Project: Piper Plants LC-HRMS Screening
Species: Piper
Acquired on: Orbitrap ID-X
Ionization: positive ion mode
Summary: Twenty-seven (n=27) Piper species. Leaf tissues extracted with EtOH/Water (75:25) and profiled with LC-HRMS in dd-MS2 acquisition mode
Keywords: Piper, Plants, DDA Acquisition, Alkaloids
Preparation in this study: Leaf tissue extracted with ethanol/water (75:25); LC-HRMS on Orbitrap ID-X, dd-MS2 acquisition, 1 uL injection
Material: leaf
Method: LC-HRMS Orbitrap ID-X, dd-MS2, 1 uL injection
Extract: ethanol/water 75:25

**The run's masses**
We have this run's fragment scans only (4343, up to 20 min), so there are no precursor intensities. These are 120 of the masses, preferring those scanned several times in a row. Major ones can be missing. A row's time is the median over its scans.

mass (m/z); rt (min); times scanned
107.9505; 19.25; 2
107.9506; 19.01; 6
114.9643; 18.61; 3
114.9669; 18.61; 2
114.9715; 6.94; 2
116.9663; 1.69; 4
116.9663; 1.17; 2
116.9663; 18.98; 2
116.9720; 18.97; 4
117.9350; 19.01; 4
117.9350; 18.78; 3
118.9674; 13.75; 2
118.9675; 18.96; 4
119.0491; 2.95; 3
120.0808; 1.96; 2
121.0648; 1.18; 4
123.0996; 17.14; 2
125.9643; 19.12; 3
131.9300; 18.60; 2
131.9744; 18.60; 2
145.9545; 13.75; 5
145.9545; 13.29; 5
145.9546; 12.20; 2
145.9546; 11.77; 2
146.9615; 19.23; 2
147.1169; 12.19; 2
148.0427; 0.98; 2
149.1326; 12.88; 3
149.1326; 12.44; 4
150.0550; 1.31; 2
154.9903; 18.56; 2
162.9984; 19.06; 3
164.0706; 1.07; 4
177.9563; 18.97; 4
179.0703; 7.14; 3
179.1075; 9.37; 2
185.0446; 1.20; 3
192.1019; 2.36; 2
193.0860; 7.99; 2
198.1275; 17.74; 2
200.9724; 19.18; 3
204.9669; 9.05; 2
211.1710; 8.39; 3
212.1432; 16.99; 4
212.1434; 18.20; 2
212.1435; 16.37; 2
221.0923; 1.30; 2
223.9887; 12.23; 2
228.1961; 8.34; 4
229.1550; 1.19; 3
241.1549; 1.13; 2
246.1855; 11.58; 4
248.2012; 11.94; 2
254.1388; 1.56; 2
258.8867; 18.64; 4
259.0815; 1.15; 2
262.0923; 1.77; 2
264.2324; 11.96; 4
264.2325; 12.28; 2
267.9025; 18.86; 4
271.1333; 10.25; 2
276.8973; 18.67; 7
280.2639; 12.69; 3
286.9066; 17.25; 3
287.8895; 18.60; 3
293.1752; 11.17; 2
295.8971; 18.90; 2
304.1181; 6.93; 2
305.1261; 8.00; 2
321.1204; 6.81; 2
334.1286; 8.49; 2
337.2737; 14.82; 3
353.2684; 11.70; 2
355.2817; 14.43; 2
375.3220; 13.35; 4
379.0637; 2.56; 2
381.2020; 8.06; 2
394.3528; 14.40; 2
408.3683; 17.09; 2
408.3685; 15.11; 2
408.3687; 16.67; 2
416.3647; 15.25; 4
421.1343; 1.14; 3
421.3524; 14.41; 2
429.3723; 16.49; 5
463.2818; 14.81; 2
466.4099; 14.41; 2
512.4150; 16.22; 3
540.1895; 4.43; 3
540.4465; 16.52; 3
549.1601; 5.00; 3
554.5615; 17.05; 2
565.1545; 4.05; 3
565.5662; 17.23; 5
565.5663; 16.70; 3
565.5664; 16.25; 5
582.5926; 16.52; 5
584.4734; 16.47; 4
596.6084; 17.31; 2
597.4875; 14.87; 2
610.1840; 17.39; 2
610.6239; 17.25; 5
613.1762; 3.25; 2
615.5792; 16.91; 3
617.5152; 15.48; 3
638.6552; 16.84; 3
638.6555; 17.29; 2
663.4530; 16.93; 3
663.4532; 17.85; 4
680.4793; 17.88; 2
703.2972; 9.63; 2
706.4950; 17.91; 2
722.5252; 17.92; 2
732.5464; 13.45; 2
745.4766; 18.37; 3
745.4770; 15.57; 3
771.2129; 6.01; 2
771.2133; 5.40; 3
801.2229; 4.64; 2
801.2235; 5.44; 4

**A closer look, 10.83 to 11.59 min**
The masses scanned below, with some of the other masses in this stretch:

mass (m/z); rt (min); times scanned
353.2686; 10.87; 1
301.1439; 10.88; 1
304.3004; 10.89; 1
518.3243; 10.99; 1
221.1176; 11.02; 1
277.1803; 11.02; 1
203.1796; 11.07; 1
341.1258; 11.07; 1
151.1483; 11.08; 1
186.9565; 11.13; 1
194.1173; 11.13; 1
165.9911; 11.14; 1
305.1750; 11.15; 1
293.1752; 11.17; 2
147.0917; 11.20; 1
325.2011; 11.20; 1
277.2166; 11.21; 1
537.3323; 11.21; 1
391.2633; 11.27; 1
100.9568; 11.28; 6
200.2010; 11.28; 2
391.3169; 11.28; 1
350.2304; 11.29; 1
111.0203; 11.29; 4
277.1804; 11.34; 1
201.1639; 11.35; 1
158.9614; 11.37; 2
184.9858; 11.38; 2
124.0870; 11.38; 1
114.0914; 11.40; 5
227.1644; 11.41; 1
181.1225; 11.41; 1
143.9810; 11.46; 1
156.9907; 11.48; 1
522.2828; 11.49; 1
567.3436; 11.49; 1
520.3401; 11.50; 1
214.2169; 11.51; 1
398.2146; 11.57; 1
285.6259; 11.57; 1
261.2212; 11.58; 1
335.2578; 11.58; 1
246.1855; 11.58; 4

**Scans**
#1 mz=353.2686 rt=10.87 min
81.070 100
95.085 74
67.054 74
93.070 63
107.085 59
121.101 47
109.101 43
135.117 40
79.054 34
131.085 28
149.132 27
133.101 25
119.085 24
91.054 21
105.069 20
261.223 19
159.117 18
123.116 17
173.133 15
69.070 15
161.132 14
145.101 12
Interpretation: [M+H]+ of MG 18:3, C21H36O4. Estimated probability 0.93.
Fragment ions:
- 173.133: C13H17+
- 161.132: C12H17+
- 159.117: C12H15+
- 149.132: C11H17+
- 145.101: C11H13+
- 135.117: C10H15+
- 133.101: C10H13+
- 131.085: C10H11+
- 123.116: C9H15+
- 121.101: C9H13+
- 119.085: C9H11+
- 109.101: C8H13+
- 107.085: C8H11+
- 105.069: C8H9+
- 95.085: C7H11+
- 93.070: C7H9+
- 91.054: C7H7+
- 81.070: C6H9+
- 79.054: C6H7+
- 69.070: C5H9+
- 67.054: C5H7+

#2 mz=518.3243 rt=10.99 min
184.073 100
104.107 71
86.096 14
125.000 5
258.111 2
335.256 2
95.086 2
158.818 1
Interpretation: Fragments are those of a lysophosphatidylcholine. Mass fits LPC 18:3, C26H48NO7P, as [M+H]+.
Fragment ions:
- 184.073: C5H15NO4P+
- 125.000: C2H6O4P+
- 104.107: C5H14NO+
- 86.096: C5H12N+

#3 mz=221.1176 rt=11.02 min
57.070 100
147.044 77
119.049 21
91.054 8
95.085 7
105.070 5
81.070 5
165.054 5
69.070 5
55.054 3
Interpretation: The ion is C13H17O3+. Estimated probability 1.00. Likely class: Cinnamic acids and derivatives.
Fragment ions:
- 165.054: C9H9O3+
- 147.044: C9H7O2+
- 119.049: C8H7O+
- 105.070: C8H9+
- 95.085: C7H11+
- 91.054: C7H7+
- 81.070: C6H9+
- 69.070: C5H9+
- 57.070: C4H9+

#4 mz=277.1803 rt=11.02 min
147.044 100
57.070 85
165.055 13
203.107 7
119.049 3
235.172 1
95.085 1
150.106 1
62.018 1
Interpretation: The ion is C17H25O3+. Estimated probability 0.95.
Fragment ions:
- 203.107: C13H15O2+
- 165.055: C9H9O3+
- 147.044: C9H7O2+
- 57.070: C4H9+

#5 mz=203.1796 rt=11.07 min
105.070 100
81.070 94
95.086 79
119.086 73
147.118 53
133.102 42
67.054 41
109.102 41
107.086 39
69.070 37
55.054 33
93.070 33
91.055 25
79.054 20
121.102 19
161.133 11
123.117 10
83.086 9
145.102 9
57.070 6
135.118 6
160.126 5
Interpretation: The ion is C15H23+. Estimated probability 1.00.
Fragment ions:
- 123.117: C9H15+
- 121.102: C9H13+
- 119.086: C9H11+
- 109.102: C8H13+
- 107.086: C8H11+
- 105.070: C8H9+
- 95.086: C7H11+
- 93.070: C7H9+
- 91.055: C7H7+
- 83.086: C6H11+
- 81.070: C6H9+
- 79.054: C6H7+
- 69.070: C5H9+
- 67.054: C5H7+
- 57.070: C4H9+
- 55.054: C4H7+

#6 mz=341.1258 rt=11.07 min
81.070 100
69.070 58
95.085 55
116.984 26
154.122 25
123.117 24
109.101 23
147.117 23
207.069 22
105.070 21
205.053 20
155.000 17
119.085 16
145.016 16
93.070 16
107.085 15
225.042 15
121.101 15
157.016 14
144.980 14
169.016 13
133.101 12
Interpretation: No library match. No confident formula. By mass alone: 154.122 C9H16NO+, 147.117 C11H15+, 133.101 C10H13+, 123.117 C9H15+, 121.101 C9H13+, 119.085 C9H11+, 109.101 C8H13+, 107.085 C8H11+, 105.070 C8H9+, 95.085 C7H11+, 93.070 C7H9+, 81.070 C6H9+, 69.070 C5H9+.

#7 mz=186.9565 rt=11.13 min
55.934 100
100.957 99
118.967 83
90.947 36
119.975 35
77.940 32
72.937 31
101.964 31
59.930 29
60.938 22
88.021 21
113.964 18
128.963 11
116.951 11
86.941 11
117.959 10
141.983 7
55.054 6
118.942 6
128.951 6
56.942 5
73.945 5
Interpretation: Reads as inorganic or metal-containing ion. Estimated probability 0.80.

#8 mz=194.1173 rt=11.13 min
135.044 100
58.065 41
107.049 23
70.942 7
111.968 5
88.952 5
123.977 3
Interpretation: [M]+ of C11H16NO2; a weak lead is (4-carboxyphenyl)methyl-trimethylazanium, C[N+](C)(C)Cc1ccc(C(=O)O)cc1 or something close to it. Estimated probability 0.52.
Fragment ions:
- 135.044: C8H7O2+
- 107.049: C7H7O+
- 58.065: C3H8N+
Chance of each structure for C11H16NO2 [M]+:
- (4-carboxyphenyl)methyl-trimethylazanium, C[N+](C)(C)Cc1ccc(C(=O)O)cc1, p=0.48
- (3-carboxyphenyl)methyl-trimethylazanium, C[N+](C)(C)Cc1cccc(C(=O)O)c1, p=0.06
- other, p=0.46

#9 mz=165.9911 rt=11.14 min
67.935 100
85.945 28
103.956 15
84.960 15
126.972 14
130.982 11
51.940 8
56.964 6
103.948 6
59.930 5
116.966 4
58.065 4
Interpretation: Reads as inorganic or metal-containing ion. Estimated probability 0.80.

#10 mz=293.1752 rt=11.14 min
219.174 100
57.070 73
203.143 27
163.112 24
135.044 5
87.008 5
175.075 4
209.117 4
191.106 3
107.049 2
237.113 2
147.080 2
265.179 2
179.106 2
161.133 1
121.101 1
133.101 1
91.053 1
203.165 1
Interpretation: C17H25O4+; most likely C17H24O4 as [M+H]+. No structure assigned. Estimated probability 0.99.
Fragment ions:
- 219.174: C15H23O+
- 203.143: C14H19O+
- 163.112: C11H15O+
- 135.044: C8H7O2+
- 87.008: C3H3O3+
- 57.070: C4H9+
Chance of each structure for C17H24O4 [M+H]+:
- 3-(3,5-ditert-butyl-4-hydroxyphenyl)-2-oxopropanoic acid, CC(C)(C)c1cc(CC(=O)C(=O)O)cc(C(C)(C)C)c1O, p=0.48
- other, p=0.52

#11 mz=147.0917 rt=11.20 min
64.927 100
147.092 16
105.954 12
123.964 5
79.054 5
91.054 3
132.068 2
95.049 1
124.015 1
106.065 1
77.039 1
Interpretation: Best ion formula, uncertain: C9H11N2+. This spectrum alone may not be enough to confirm it. Much of the strong signal is not assigned to this ion.

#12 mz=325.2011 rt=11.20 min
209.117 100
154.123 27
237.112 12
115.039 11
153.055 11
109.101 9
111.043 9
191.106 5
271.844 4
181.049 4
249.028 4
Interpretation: C18H29O5+; most likely C18H28O5 as [M+H]+. No structure assigned. Estimated probability 0.78.
Fragment ions:
- 237.112: C13H17O4+
- 209.117: C12H17O3+
- 191.106: C12H15O2+
- 181.049: C9H9O4+
- 153.055: C8H9O3+
- 115.039: C5H7O3+
- 111.043: C6H7O2+
- 109.101: C8H13+

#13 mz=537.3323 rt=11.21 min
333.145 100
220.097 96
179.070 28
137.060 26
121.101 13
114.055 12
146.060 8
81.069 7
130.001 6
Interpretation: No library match. No confident formula. By mass alone: 137.060 C8H9O2+, 121.101 C9H13+, 114.055 C5H8NO2+, 81.069 C6H9+.

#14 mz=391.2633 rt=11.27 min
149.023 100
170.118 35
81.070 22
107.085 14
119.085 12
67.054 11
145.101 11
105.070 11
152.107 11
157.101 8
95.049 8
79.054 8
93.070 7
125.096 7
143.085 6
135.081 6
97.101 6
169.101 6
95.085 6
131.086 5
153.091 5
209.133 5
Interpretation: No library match. Ranked ion formulas (unconfirmed): C19H39N2O4S+, score 0.23. By mass alone: 170.118 C9H16NO2+, 169.101 C13H13+, 157.101 C12H13+, 152.107 C9H14NO+, 145.101 C11H13+, 143.085 C11H11+, 135.081 C9H11O+, 131.086 C10H11+, 125.096 C8H13O+, 119.085 C9H11+, 107.085 C8H11+, 105.070 C8H9+, 97.101 C7H13+, 95.085 C7H11+, 95.049 C6H7O+, 93.070 C7H9+, 81.070 C6H9+, 79.054 C6H7+, 67.054 C5H7+.

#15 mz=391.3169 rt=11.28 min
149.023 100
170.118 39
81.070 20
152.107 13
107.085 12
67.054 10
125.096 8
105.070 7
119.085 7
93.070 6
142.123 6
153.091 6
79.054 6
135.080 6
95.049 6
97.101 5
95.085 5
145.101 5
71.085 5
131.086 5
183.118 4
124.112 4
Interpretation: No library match. No confident formula. By mass alone: 170.118 C9H16NO2+, 152.107 C9H14NO+, 145.101 C11H13+, 142.123 C8H16NO+, 135.080 C9H11O+, 125.096 C8H13O+, 119.085 C9H11+, 107.085 C8H11+, 105.070 C8H9+, 97.101 C7H13+, 95.085 C7H11+, 95.049 C6H7O+, 93.070 C7H9+, 81.070 C6H9+, 79.054 C6H7+, 71.085 C5H11+, 67.054 C5H7+.

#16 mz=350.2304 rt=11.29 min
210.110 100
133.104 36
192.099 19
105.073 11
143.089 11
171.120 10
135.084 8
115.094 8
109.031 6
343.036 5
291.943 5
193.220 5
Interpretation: Best ion formula, uncertain: C18H33NNaO4+. Estimated probability 0.54.
Fragment ions:
- 210.110: C9H17NNaO3+
- 192.099: C9H15NNaO2+

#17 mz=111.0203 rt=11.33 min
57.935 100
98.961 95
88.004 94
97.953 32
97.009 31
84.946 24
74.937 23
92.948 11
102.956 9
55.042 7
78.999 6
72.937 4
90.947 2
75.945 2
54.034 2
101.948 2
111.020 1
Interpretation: Reads as inorganic or metal-containing ion. Estimated probability 0.80.

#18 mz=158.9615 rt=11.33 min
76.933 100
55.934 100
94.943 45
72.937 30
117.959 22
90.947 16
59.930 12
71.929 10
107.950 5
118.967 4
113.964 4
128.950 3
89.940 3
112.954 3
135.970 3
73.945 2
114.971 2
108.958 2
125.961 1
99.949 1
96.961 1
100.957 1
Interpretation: Reads as salt cluster ion. Estimated probability 0.80.

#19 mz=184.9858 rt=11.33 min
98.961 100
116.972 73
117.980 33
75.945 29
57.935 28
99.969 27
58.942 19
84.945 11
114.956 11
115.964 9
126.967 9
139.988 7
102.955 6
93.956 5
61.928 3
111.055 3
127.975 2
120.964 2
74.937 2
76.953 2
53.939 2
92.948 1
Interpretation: Reads as inorganic or metal-containing ion. Estimated probability 0.80.

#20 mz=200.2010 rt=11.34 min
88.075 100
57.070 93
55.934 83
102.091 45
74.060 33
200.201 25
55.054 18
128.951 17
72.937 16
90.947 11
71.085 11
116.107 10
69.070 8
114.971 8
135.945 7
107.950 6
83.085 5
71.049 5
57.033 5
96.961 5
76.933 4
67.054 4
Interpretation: [M+H]+ of C12H25NO; a weak lead is Dodecanamide, CCCCCCCCCCCC(N)=O or something close to it. Estimated probability 0.51. Likely class: Fatty Acyls.
Fragment ions:
- 200.201: C12H26NO+ precursor
- 116.107: C6H14NO+
- 102.091: C5H12NO+
- 88.075: C4H10NO+
- 83.085: C6H11+
- 74.060: C3H8NO+
- 71.085: C5H11+
- 71.049: C4H7O+
- 69.070: C5H9+
- 67.054: C5H7+
- 57.070: C4H9+
- 57.033: C3H5O+
- 55.054: C4H7+
Chance of each structure for C12H25NO [M+H]+:
- Dodecanamide, CCCCCCCCCCCC(N)=O, p=0.42
- other, p=0.58

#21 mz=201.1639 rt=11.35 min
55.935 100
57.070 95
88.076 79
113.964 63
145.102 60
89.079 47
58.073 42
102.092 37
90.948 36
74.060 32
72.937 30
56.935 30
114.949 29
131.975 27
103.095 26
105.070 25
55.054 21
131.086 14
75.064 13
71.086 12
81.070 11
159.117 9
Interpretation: Best ion formula, uncertain: C15H21+. Much of the strong signal is not assigned to this ion.

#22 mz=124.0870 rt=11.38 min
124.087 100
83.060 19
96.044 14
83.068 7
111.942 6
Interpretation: The ion is C6H10N3+.

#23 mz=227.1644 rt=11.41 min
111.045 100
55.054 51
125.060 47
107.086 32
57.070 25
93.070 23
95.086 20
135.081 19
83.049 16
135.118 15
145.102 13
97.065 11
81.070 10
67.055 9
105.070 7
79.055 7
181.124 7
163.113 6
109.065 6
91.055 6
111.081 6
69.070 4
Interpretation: C13H23O3+; most likely C13H22O3 as [M+H]+. No structure assigned. Estimated probability 0.97.
Fragment ions:
- 125.060: C7H9O2+
- 111.081: C7H11O+
- 111.045: C6H7O2+
- 109.065: C7H9O+
- 107.086: C8H11+
- 105.070: C8H9+
- 97.065: C6H9O+
- 95.086: C7H11+
- 93.070: C7H9+
- 91.055: C7H7+
- 83.049: C5H7O+
- 81.070: C6H9+
- 79.055: C6H7+
- 69.070: C5H9+
- 67.055: C5H7+
- 57.070: C4H9+
- 55.054: C4H7+

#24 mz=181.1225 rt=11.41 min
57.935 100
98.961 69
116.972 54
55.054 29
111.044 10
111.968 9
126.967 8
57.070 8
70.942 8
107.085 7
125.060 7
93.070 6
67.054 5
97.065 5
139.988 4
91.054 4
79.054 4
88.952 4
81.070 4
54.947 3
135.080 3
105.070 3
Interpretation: C11H17O2+; most likely C11H16O2 as [M+H]+. No structure assigned. Much of the strong signal is not assigned to this ion.

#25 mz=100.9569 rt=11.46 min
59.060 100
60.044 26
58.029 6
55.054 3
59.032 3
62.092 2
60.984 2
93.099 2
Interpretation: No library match. No confident formula.

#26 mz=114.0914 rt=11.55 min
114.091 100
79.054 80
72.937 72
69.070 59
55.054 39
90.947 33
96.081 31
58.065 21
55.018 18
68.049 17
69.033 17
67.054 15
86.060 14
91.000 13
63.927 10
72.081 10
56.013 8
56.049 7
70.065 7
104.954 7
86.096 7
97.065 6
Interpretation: C6H12NO+; most likely C6H11NO as [M+H]+. No structure assigned. Estimated probability 0.79.
Fragment ions:
- 114.091: C6H12NO+ precursor
- 97.065: C6H9O+
- 96.081: C6H10N+
- 86.096: C5H12N+
- 86.060: C4H8NO+
- 79.054: C6H7+
- 72.081: C4H10N+
- 70.065: C4H8N+
- 69.070: C5H9+
- 69.033: C4H5O+
- 68.049: C4H6N+
- 67.054: C5H7+
- 58.065: C3H8N+
- 56.049: C3H6N+
- 56.013: C2H2NO+
- 55.054: C4H7+
- 55.018: C3H3O+
Chance of each structure:
- Caprolactam, OC1=NCCCCC1 as [M+H]+, p=0.12
- Aminocaproic acid, NCCCCCC(=O)O as [M+H-H2O]+, p=0.04
- Leucine, CC(C)CC(N)C(=O)O as [M+H-H2O]+, p=0.04
- 3-iminohexan-2-one, CCCC(=N)C(C)=O as [M+H]+, p=0.03
- other, p=0.77

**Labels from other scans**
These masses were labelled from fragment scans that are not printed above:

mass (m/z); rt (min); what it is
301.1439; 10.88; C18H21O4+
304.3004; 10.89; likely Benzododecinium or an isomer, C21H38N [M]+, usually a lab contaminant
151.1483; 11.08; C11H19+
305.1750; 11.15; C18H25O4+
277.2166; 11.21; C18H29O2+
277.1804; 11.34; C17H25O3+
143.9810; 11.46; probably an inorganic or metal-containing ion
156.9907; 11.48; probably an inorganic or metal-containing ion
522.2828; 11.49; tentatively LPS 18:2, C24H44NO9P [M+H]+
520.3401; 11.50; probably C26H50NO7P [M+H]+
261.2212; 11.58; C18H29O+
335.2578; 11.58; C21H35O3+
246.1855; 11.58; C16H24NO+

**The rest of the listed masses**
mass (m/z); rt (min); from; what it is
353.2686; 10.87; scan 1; MG 18:3, C21H36O4 [M+H]+
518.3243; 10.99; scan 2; LPC 18:3, C26H48NO7P [M+H]+
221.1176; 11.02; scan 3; C13H17O3+
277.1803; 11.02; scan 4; C17H25O3+
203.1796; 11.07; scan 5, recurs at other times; C15H23+ (perhaps background, or a peak's tail)
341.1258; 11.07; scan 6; unlabelled
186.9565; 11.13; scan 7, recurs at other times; probably an inorganic or metal-containing ion (perhaps background, or a peak's tail)
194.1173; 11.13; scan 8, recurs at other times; tentatively (4-carboxyphenyl)methyl-trimethylazanium or an isomer, C11H16NO2 [M]+, usually a lab contaminant (perhaps background, or a peak's tail)
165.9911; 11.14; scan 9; probably an inorganic or metal-containing ion
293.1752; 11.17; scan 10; probably C17H24O4 [M+H]+
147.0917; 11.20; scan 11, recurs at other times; tentatively C9H11N2+ (the spectrum may be mixed) (perhaps background, or a peak's tail)
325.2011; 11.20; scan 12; probably C18H28O5 [M+H]+
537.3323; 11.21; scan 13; unlabelled
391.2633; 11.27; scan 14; unlabelled
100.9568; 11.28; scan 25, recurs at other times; unlabelled (perhaps background, or a peak's tail)
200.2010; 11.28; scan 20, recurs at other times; tentatively Dodecanamide or an isomer, C12H25NO [M+H]+, usually a lab contaminant (perhaps background, or a peak's tail)
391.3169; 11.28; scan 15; unlabelled
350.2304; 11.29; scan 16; tentatively C18H33NNaO4+
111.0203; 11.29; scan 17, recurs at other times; probably an inorganic or metal-containing ion (perhaps background, or a peak's tail)
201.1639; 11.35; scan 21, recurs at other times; tentatively C15H21+ (the spectrum may be mixed) (perhaps background, or a peak's tail)
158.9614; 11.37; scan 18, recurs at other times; probably a salt cluster ion (perhaps background, or a peak's tail)
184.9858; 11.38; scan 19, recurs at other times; probably an inorganic or metal-containing ion (perhaps background, or a peak's tail)
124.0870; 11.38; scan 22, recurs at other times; probably C6H10N3+ (perhaps background, or a peak's tail)
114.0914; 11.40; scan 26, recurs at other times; probably C6H11NO [M+H]+ (perhaps background, or a peak's tail)
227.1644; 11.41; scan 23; probably C13H22O3 [M+H]+
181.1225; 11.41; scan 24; probably C11H16O2 [M+H]+ (the spectrum may be mixed)
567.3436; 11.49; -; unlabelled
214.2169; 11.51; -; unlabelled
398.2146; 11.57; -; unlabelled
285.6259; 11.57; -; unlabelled